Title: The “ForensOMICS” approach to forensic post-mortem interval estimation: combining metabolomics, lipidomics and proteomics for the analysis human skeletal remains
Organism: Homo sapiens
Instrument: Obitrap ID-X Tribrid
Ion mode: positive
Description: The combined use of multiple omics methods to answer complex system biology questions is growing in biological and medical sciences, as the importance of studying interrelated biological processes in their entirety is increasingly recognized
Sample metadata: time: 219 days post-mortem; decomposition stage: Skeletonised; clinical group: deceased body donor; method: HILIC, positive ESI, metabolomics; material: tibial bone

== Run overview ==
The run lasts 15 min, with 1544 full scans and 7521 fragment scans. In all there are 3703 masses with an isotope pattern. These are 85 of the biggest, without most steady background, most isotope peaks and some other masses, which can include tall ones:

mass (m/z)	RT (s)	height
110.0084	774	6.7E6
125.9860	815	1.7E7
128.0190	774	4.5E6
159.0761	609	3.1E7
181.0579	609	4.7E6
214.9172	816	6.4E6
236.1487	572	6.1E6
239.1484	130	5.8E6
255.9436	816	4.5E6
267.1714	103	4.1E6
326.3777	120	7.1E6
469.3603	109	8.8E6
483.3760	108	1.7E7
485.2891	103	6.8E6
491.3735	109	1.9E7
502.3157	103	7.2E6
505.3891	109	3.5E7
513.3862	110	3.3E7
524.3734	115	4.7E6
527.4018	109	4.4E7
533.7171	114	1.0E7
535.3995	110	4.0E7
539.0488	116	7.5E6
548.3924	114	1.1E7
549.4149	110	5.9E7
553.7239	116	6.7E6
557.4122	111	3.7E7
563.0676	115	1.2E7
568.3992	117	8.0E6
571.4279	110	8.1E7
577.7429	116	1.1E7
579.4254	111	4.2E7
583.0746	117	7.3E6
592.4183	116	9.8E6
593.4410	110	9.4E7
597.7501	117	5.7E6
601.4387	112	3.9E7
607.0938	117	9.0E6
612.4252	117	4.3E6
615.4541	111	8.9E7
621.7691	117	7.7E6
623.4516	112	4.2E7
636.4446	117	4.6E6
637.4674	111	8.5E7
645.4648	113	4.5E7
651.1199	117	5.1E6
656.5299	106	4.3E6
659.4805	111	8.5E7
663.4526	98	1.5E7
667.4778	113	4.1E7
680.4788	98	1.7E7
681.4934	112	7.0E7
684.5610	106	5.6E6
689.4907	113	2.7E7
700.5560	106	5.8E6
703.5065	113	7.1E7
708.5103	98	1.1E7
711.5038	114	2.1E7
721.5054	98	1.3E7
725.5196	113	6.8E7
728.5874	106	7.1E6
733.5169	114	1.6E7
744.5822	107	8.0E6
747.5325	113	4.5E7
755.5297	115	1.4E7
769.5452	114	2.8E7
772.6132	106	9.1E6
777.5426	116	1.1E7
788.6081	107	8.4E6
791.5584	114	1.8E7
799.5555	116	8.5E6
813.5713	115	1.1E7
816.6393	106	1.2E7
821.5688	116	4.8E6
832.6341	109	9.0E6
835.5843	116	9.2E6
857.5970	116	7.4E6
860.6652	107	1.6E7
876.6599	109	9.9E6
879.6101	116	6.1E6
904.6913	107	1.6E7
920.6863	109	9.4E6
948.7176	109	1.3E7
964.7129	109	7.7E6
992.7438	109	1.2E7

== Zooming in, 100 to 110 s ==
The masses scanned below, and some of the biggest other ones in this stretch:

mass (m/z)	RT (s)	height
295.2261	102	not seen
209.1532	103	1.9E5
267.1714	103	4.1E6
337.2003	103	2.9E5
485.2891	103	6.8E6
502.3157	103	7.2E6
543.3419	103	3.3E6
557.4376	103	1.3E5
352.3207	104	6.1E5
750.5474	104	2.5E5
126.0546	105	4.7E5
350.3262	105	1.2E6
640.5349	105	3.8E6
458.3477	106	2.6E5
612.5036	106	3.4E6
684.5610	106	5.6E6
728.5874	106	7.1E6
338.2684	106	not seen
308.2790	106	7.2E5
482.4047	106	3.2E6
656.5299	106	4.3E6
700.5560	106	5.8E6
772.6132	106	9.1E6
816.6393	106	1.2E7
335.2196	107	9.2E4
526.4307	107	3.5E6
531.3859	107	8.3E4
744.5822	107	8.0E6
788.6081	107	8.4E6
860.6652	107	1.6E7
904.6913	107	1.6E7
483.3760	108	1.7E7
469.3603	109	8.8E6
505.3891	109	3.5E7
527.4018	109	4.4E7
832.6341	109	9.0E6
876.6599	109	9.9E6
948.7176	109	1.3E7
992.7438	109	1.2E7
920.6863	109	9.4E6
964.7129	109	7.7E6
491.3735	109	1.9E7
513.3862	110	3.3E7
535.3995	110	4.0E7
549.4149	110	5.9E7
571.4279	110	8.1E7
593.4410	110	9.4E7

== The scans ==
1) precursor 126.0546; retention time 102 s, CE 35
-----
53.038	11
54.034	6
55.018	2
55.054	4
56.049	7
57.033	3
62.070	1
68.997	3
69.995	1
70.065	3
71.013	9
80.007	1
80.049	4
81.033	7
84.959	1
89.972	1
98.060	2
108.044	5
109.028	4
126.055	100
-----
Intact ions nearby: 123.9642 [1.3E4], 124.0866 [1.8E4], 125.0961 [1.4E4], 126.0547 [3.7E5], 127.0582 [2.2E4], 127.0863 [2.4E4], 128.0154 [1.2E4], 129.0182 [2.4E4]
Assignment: Likely formula C6H7NO2 ([M+H]+, ion C6H8NO2+).
Candidates for C6H7NO2 [M+H]+, with the chance of each: 2-methyl-4H-1,4-oxazepin-5-one, CC1=CNC(=O)C=CO1 6%; Cc1occc(=O)c1N (in silico) 4%; Cc1c(N)occc1=O (in silico) 3%; something else 87%
Assigned peaks: 53.038: C4H5+ (C2H3NO2 lost); 54.034: C3H4N+ (C3H4O2 lost); 55.018: C3H3O+ (C3H5NO lost); 55.054: C4H7+ (C2HNO2 lost); 56.049: C3H6N+ (C3H2O2 lost); 57.033: C3H5O+ (C3H3NO lost); 68.997: C3HO2+ (C3H7N lost); 70.065: C4H8N+ (C2O2 lost); 71.013: C3H3O2+ (C3H5N lost); 80.049: C5H6N+ (CH2O2 lost); 81.033: C5H5O+ (CH3NO lost); 98.060: C5H8NO+ (CO lost); 108.044: C6H6NO+ (H2O lost); 109.028: C6H5O2+ (NH3 lost); 126.055: C6H8NO2+ precursor

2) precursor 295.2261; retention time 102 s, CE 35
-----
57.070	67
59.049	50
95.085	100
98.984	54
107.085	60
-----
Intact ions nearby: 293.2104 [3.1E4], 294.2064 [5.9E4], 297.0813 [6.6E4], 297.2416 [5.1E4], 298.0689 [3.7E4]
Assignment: Likely formula C18H30O3 ([M+H]+, ion C18H31O3+).
Candidates for C18H30O3 [M+H]+, with the chance of each: CC1(C)OCC2=CCC3C(C)(C)C(O)CCC3(C)C2CO1 25%; CC(COC(=O)C(C)(C)C)C1CCC2C(=O)CCCC21C 11%; something else 64%
Assigned peaks: 57.070: C4H9+; 59.049: C3H7O+; 95.085: C7H11+; 107.085: C8H11+

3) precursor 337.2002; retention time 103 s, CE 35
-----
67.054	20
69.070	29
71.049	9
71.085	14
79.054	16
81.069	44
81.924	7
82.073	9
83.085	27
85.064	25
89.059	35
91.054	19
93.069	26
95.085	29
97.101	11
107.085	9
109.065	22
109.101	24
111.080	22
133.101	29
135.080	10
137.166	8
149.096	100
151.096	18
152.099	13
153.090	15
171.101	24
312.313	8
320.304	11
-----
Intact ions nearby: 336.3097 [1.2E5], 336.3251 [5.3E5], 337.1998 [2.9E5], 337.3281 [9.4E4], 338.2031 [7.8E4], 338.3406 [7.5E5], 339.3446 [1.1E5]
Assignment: Composition C19H29O5+; not identified further.
Assigned peaks: 67.054: C5H7+; 69.070: C5H9+; 71.049: C4H7O+; 71.085: C5H11+; 79.054: C6H7+; 81.069: C6H9+; 83.085: C6H11+; 85.064: C5H9O+; 91.054: C7H7+; 93.069: C7H9+; 95.085: C7H11+; 97.101: C7H13+; 107.085: C8H11+; 109.065: C7H9O+; 109.101: C8H13+; 111.080: C7H11O+; 133.101: C10H13+; 135.080: C9H11O+; 149.096: C10H13O+; 151.096: C6H15O4+; 153.090: C9H13O2+; 171.101: C9H15O3+

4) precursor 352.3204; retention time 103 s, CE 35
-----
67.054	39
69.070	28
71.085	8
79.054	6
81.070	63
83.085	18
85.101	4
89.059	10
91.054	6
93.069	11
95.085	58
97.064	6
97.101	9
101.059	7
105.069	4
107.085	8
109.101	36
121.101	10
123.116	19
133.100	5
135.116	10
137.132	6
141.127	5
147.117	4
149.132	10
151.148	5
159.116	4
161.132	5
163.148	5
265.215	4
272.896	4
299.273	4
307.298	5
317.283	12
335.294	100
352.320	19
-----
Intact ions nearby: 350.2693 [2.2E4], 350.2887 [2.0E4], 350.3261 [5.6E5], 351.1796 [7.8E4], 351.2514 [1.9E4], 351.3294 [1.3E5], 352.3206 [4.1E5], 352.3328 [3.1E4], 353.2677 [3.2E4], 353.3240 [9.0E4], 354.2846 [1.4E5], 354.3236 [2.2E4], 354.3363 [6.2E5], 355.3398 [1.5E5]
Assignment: Composition C22H42NO2+; not identified further.
Assigned peaks: 67.054: C5H7+; 69.070: C5H9+; 71.085: C5H11+; 79.054: C6H7+; 81.070: C6H9+; 83.085: C6H11+; 91.054: C7H7+; 93.069: C7H9+; 95.085: C7H11+; 97.064: C6H9O+; 97.101: C7H13+; 101.059: C5H9O2+; 107.085: C8H11+; 109.101: C8H13+; 121.101: C9H13+; 123.116: C9H15+; 133.100: C10H13+; 135.116: C10H15+; 137.132: C10H17+; 141.127: C9H17O+; 149.132: C11H17+; 151.148: C11H19+; 159.116: C12H15+; 161.132: C12H17+; 163.148: C12H19+; 265.215: C17H29O2+ (C5H13N lost); 299.273: C22H35+ (2 H2O + NH3 lost); 307.298: C21H39O+ (CH3NO lost); 317.283: C22H37O+ (H2O + NH3 lost); 335.294: C22H39O2+ (NH3 lost); 352.320: C22H42NO2+ precursor

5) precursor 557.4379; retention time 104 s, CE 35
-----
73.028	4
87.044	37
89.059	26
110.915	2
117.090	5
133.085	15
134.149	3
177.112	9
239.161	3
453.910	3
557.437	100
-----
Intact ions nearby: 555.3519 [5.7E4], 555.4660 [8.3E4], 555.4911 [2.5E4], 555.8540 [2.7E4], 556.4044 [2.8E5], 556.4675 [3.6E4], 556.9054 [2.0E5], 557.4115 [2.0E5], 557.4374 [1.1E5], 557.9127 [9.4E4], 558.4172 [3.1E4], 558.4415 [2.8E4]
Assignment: Unassigned. The spectrum may be mixed.

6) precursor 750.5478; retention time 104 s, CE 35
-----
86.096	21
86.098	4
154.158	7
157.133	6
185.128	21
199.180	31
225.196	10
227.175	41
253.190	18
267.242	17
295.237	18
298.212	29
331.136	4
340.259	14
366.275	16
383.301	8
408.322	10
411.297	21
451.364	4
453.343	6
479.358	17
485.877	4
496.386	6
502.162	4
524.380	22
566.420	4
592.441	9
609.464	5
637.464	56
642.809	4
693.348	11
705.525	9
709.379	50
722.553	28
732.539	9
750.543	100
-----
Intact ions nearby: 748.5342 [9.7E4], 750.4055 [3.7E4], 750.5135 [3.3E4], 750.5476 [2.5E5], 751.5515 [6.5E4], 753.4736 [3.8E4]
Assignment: Likely formula C39H71N7O7 ([M+H]+, ion C39H72N7O7+). Class: Carboxylic acids and derivatives.
Candidates for C39H71N7O7 [M+H]+, with the chance of each: CC(C)CC1NC(=O)C(C)NC(=O)C(CC(C)C)NC(=O)C(CC(C)C)NC(=O)C(CC(C)C)NC(=O)C(CC(C)C)NC(=O)C(CC(C)C)NC1=O (in silico) 13%; something else 87%
Assigned peaks: 86.096: C5H12N+; 154.158: C10H20N+; 157.133: C8H17N2O+; 185.128: C9H17N2O2+; 199.180: C11H23N2O+; 225.196: C13H25N2O+; 227.175: C12H23N2O2+; 253.190: C14H25N2O2+; 267.242: C16H31N2O+; 295.237: C17H31N2O2+; 298.212: C15H28N3O3+; 340.259: C18H34N3O3+; 383.301: C20H39N4O3+; 451.364: C25H47N4O3+; 479.358: C26H47N4O4+; 592.441: C32H58N5O5+; 705.525: C38H69N6O6+ (CH3NO lost); 722.553: C38H72N7O6+ (CO lost); 750.543: C39H72N7O7+ precursor

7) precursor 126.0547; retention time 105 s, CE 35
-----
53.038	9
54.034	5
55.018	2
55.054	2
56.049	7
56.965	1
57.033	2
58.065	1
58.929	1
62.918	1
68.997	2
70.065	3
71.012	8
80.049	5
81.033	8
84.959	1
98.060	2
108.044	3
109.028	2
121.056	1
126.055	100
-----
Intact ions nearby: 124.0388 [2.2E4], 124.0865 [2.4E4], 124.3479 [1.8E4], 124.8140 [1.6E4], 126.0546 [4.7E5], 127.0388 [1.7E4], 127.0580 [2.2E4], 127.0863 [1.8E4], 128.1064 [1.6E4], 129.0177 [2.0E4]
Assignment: Likely formula C6H7NO2 ([M+H]+, ion C6H8NO2+).
Candidates for C6H7NO2 [M+H]+, with the chance of each: 2-methyl-4H-1,4-oxazepin-5-one, CC1=CNC(=O)C=CO1 6%; Cc1occc(=O)c1N (in silico) 4%; Cc1c(N)occc1=O (in silico) 3%; something else 87%
Assigned peaks: 53.038: C4H5+ (C2H3NO2 lost); 54.034: C3H4N+ (C3H4O2 lost); 55.018: C3H3O+ (C3H5NO lost); 55.054: C4H7+ (C2HNO2 lost); 56.049: C3H6N+ (C3H2O2 lost); 57.033: C3H5O+ (C3H3NO lost); 68.997: C3HO2+ (C3H7N lost); 70.065: C4H8N+ (C2O2 lost); 71.012: C3H3O2+ (C3H5N lost); 80.049: C5H6N+ (CH2O2 lost); 81.033: C5H5O+ (CH3NO lost); 98.060: C5H8NO+ (CO lost); 108.044: C6H6NO+ (H2O lost); 109.028: C6H5O2+ (NH3 lost); 126.055: C6H8NO2+ precursor

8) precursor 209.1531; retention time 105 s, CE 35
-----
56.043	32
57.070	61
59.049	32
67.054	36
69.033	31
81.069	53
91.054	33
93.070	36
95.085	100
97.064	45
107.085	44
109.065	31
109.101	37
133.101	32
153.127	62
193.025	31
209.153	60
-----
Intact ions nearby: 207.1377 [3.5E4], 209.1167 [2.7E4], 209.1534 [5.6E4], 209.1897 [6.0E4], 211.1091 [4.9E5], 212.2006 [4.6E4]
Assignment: Likely formula C13H20O2 ([M+H]+, ion C13H21O2+). Class: Lactones.
Candidates for C13H20O2 [M+H]+, with the chance of each: CC(=O)C=CC12OC1(C)CCCC2(C)C 21%; something else 79%
Assigned peaks: 57.070: C4H9+; 59.049: C3H7O+; 67.054: C5H7+; 69.033: C4H5O+; 81.069: C6H9+; 91.054: C7H7+; 93.070: C7H9+; 95.085: C7H11+; 97.064: C6H9O+; 107.085: C8H11+; 109.065: C7H9O+; 109.101: C8H13+; 133.101: C10H13+ (C3H8O2 lost); 153.127: C10H17O+ (C3H4O lost); 209.153: C13H21O2+ precursor

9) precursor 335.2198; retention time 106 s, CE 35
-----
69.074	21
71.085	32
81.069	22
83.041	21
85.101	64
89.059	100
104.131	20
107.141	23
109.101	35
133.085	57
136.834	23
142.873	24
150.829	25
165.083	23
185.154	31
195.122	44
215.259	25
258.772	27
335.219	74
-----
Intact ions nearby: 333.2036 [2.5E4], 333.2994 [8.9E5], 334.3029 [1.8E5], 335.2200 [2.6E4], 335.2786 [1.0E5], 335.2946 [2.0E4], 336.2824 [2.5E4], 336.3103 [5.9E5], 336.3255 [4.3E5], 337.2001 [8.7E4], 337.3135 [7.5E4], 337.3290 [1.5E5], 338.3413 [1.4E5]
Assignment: Tentative composition C20H31O4+. This scan alone may not settle the call. The spectrum may be mixed.
Assigned peaks: 71.085: C5H11+; 81.069: C6H9+; 85.101: C6H13+; 109.101: C8H13+; 185.154: C11H21O2+; 335.219: C20H31O4+ precursor

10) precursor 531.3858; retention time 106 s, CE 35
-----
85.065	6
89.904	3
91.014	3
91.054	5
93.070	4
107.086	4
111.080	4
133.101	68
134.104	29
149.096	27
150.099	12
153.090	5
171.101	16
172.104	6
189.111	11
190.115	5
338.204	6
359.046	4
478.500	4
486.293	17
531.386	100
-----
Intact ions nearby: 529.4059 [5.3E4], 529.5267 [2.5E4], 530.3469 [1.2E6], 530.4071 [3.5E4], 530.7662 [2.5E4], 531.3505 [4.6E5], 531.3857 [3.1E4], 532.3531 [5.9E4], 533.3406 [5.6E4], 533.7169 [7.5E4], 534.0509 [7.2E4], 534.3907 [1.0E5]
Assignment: Not annotated. The spectrum may be mixed.

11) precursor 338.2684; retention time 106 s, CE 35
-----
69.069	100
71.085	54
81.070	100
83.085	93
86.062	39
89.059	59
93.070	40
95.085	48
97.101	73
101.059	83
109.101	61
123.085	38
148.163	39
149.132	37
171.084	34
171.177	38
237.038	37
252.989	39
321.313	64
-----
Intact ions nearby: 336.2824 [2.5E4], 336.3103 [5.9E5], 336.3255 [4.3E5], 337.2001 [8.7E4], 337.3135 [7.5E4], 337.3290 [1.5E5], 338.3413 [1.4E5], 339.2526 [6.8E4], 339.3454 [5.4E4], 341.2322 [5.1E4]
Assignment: Composition C20H36NO3+; not identified further.
Assigned peaks: 69.069: C5H9+; 71.085: C5H11+; 81.070: C6H9+; 83.085: C6H11+; 93.070: C7H9+; 95.085: C7H11+; 97.101: C7H13+; 101.059: C5H9O2+; 109.101: C8H13+; 149.132: C11H17+

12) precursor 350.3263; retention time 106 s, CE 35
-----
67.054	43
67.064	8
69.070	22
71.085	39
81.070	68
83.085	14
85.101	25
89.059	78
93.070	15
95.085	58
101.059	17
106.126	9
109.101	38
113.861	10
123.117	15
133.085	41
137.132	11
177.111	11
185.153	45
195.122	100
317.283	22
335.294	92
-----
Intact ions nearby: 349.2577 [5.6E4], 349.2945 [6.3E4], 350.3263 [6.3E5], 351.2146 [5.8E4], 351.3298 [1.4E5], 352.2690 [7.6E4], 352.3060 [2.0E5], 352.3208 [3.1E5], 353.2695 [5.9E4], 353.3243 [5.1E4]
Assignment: Likely formula C19H40O4 ([M+NH4]+, ion C19H44NO4+). Class: Organooxygen compounds. This ion alone may not settle the call.
Assigned peaks: 67.054: C5H7+; 69.070: C5H9+; 71.085: C5H11+; 81.070: C6H9+; 83.085: C6H11+; 85.101: C6H13+; 93.070: C7H9+; 95.085: C7H11+; 101.059: C5H9O2+; 109.101: C8H13+; 123.117: C9H15+; 137.132: C10H17+; 185.153: C11H21O2+

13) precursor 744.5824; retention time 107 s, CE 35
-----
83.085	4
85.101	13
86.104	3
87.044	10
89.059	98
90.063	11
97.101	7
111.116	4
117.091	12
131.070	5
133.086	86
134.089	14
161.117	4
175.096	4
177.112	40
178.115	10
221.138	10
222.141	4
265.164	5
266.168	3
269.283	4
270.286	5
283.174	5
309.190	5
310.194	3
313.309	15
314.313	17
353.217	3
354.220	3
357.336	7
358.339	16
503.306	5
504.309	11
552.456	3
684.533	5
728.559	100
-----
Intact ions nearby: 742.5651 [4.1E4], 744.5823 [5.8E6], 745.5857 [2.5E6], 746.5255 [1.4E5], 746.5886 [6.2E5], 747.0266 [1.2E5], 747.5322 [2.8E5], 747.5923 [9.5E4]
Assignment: Composition C38H82NO12+; not identified further. Class: Organooxygen compounds.
Assigned peaks: 85.101: C6H13+; 87.044: C4H7O2+; 89.059: C4H9O2+; 97.101: C7H13+; 117.091: C6H13O2+; 131.070: C6H11O3+; 133.086: C6H13O3+; 161.117: C8H17O3+; 177.112: C8H17O4+; 221.138: C10H21O5+; 265.164: C12H25O6+; 283.174: C12H27O7+; 309.190: C14H29O7+; 313.309: C20H41O2+; 357.336: C22H45O3+; 503.306: C22H47O12+

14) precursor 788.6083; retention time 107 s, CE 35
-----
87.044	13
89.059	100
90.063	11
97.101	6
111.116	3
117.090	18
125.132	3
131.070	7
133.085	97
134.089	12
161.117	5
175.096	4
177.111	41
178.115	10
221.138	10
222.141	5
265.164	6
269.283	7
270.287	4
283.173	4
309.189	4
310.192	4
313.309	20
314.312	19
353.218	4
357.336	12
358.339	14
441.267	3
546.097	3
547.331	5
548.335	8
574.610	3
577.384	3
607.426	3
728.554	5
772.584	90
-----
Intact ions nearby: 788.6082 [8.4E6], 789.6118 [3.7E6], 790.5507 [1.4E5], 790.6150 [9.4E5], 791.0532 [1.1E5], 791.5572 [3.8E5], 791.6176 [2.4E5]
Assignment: Tentatively CCCCCCCCCCCCCCCCOCCOCCOCCOCCOCCOCCOCCOCCOCCOCCOCCOCCO or a related isomer (C40H82O13, [M+NH4]+). Class: Organooxygen compounds.
Candidates for C40H82O13 [M+NH4]+, with the chance of each: CCCCCCCCCCCCCCCCOCCOCCOCCOCCOCCOCCOCCOCCOCCOCCOCCOCCO 33%; CCCCCCCCC(CCCCCC)COCCOCCOCCOCCOCCOCCOCCOCCOCCOCCOCCOCCO 5%; CCCCCCCCCCCCC(CC)COCCOCCOCCOCCOCCOCCOCCOCCOCCOCCOCCOCCO 4%; something else 58%
Assigned peaks: 87.044: C4H7O2+; 89.059: C4H9O2+; 97.101: C7H13+; 117.090: C6H13O2+; 131.070: C6H11O3+; 133.085: C6H13O3+; 161.117: C8H17O3+; 175.096: C8H15O4+; 177.111: C8H17O4+; 221.138: C10H21O5+; 265.164: C12H25O6+; 269.283: C18H37O+; 313.309: C20H41O2+; 357.336: C22H45O3+; 547.331: C24H51O13+

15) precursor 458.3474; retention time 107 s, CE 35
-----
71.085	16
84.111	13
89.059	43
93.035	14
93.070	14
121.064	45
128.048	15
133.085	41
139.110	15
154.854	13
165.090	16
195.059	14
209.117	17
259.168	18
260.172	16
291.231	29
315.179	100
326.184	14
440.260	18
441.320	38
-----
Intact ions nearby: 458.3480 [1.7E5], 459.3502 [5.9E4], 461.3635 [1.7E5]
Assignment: Tentatively CCCCCCC(C)(C)c1ccc(OCCOCCOCCOCCOCCO)cc1 or a related isomer (C25H44O6, [M+NH4]+). Class: Benzene and substituted derivatives.
Candidates for C25H44O6 [M+NH4]+, with the chance of each: CCCCCCC(C)(C)c1ccc(OCCOCCOCCOCCOCCO)cc1 40%; CCCCCCCCCc1ccc(OCCOCCOCCOCCOCCO)cc1 12%; CCC(C)CCC(CC)c1ccc(OCCOCCOCCOCCOCCO)cc1 3%; something else 45%
Assigned peaks: 71.085: C5H11+; 93.070: C7H9+; 121.064: C8H9O+; 165.090: C10H13O2+; 315.179: C16H27O6+; 441.320: C25H45O6+ (NH3 lost)

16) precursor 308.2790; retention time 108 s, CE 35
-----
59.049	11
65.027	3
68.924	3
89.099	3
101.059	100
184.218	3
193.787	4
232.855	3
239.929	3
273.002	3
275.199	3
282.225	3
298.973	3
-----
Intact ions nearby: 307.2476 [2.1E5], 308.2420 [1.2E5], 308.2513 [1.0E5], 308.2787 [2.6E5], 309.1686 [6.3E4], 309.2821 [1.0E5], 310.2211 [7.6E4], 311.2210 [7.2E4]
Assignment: Unassigned.

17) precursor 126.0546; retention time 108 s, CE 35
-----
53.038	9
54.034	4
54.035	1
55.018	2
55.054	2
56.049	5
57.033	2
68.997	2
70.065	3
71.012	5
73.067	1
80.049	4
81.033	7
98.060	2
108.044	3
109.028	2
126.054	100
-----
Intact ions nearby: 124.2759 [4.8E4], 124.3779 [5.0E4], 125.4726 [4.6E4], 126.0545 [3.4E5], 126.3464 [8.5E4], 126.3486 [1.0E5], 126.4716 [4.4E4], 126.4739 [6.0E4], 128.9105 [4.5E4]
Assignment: Likely formula C6H7NO2 ([M+H]+, ion C6H8NO2+).
Candidates for C6H7NO2 [M+H]+, with the chance of each: 2-methyl-4H-1,4-oxazepin-5-one, CC1=CNC(=O)C=CO1 6%; Cc1occc(=O)c1N (in silico) 4%; Cc1c(N)occc1=O (in silico) 3%; something else 87%
Assigned peaks: 53.038: C4H5+ (C2H3NO2 lost); 54.034: C3H4N+ (C3H4O2 lost); 55.018: C3H3O+ (C3H5NO lost); 55.054: C4H7+ (C2HNO2 lost); 56.049: C3H6N+ (C3H2O2 lost); 57.033: C3H5O+ (C3H3NO lost); 68.997: C3HO2+ (C3H7N lost); 70.065: C4H8N+ (C2O2 lost); 71.012: C3H3O2+ (C3H5N lost); 80.049: C5H6N+ (CH2O2 lost); 81.033: C5H5O+ (CH3NO lost); 98.060: C5H8NO+ (CO lost); 108.044: C6H6NO+ (H2O lost); 109.028: C6H5O2+ (NH3 lost); 126.054: C6H8NO2+ precursor

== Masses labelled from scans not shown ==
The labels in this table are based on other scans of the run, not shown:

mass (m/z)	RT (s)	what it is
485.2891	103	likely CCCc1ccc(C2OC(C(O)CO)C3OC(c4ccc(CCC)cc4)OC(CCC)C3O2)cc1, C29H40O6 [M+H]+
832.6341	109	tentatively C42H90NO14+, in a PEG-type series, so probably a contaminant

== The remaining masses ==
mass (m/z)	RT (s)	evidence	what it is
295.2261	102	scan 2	probably C18H30O3 [M+H]+ (not in the survey scan, so doubtful)
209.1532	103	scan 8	probably C13H20O2 [M+H]+
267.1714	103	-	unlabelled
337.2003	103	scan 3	C19H29O5+
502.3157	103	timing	probably [M+NH4]+ of the molecule that gives 485.2891 (C29H40O6)
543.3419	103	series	likely an ethoxylated polymer, one of a series 44.026 Da apart in neutral mass
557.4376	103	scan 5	unlabelled
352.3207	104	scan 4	C22H42NO2+
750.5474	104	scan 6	probably C39H71N7O7 [M+H]+
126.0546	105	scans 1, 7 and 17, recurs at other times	probably C6H7NO2 [M+H]+ (perhaps background, or a peak's tail)
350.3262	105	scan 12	probably C19H40O4 [M+NH4]+, in a PEG-type series, so probably a contaminant
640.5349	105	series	likely an ethoxylated polymer, one of a series 44.026 Da apart in neutral mass
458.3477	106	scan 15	tentatively CCCCCCC(C)(C)c1ccc(OCCOCCOCCOCCOCCO)cc1 or an isomer, C25H44O6 [M+NH4]+, usually a lab contaminant
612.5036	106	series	likely an ethoxylated polymer, one of a series 44.026 Da apart in neutral mass
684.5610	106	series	likely an ethoxylated polymer, one of a series 44.026 Da apart in neutral mass
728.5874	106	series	likely an ethoxylated polymer, one of a series 44.026 Da apart in neutral mass
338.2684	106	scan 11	C20H36NO3+ (not in the survey scan, so doubtful)
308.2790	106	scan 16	unlabelled
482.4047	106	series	likely an ethoxylated polymer, one of a series 44.026 Da apart in neutral mass
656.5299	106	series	likely an ethoxylated polymer, one of a series 44.026 Da apart in neutral mass
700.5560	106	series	likely an ethoxylated polymer, one of a series 44.026 Da apart in neutral mass
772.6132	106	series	likely an ethoxylated polymer, one of a series 44.026 Da apart in neutral mass
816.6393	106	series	likely an ethoxylated polymer, one of a series 44.026 Da apart in neutral mass
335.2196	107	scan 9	tentatively C20H31O4+ (the spectrum may be mixed)
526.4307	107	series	likely an ethoxylated polymer, one of a series 44.026 Da apart in neutral mass
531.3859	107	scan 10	unlabelled
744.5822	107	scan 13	C38H82NO12+, in a PEG-type series, so probably a contaminant
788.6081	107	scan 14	tentatively CCCCCCCCCCCCCCCCOCCOCCOCCOCCOCCOCCOCCOCCOCCOCCOCCOCCO or an isomer, C40H82O13 [M+NH4]+, usually a lab contaminant
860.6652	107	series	likely an ethoxylated polymer, one of a series 44.026 Da apart in neutral mass
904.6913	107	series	likely an ethoxylated polymer, one of a series 44.026 Da apart in neutral mass
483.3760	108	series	likely an ethoxylated polymer, one of a series 44.026 Da apart in neutral mass
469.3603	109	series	likely an ethoxylated polymer, one of a series 44.026 Da apart in neutral mass
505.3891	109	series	likely an ethoxylated polymer, one of a series 44.026 Da apart in neutral mass
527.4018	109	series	likely an ethoxylated polymer, one of a series 44.026 Da apart in neutral mass
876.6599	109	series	likely an ethoxylated polymer, one of a series 44.026 Da apart in neutral mass
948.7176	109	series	likely an ethoxylated polymer, one of a series 44.026 Da apart in neutral mass
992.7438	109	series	likely an ethoxylated polymer, one of a series 44.026 Da apart in neutral mass
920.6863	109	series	likely an ethoxylated polymer, one of a series 44.026 Da apart in neutral mass
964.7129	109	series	likely an ethoxylated polymer, one of a series 44.026 Da apart in neutral mass
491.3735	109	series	likely an ethoxylated polymer, one of a series 44.026 Da apart in neutral mass
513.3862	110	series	likely an ethoxylated polymer, one of a series 44.026 Da apart in neutral mass
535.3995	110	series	likely an ethoxylated polymer, one of a series 44.026 Da apart in neutral mass
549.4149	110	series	likely an ethoxylated polymer, one of a series 44.026 Da apart in neutral mass
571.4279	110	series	likely an ethoxylated polymer, one of a series 44.026 Da apart in neutral mass
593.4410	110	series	likely an ethoxylated polymer, one of a series 44.026 Da apart in neutral mass

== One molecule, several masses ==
- At 103 s, 2 masses probably come from one molecule, likely CCCc1ccc(C2OC(C(O)CO)C3OC(c4ccc(CCC)cc4)OC(CCC)C3O2)cc1 (C29H40O6): 485.2891 [M+H]+ and 502.3157 [M+NH4]+.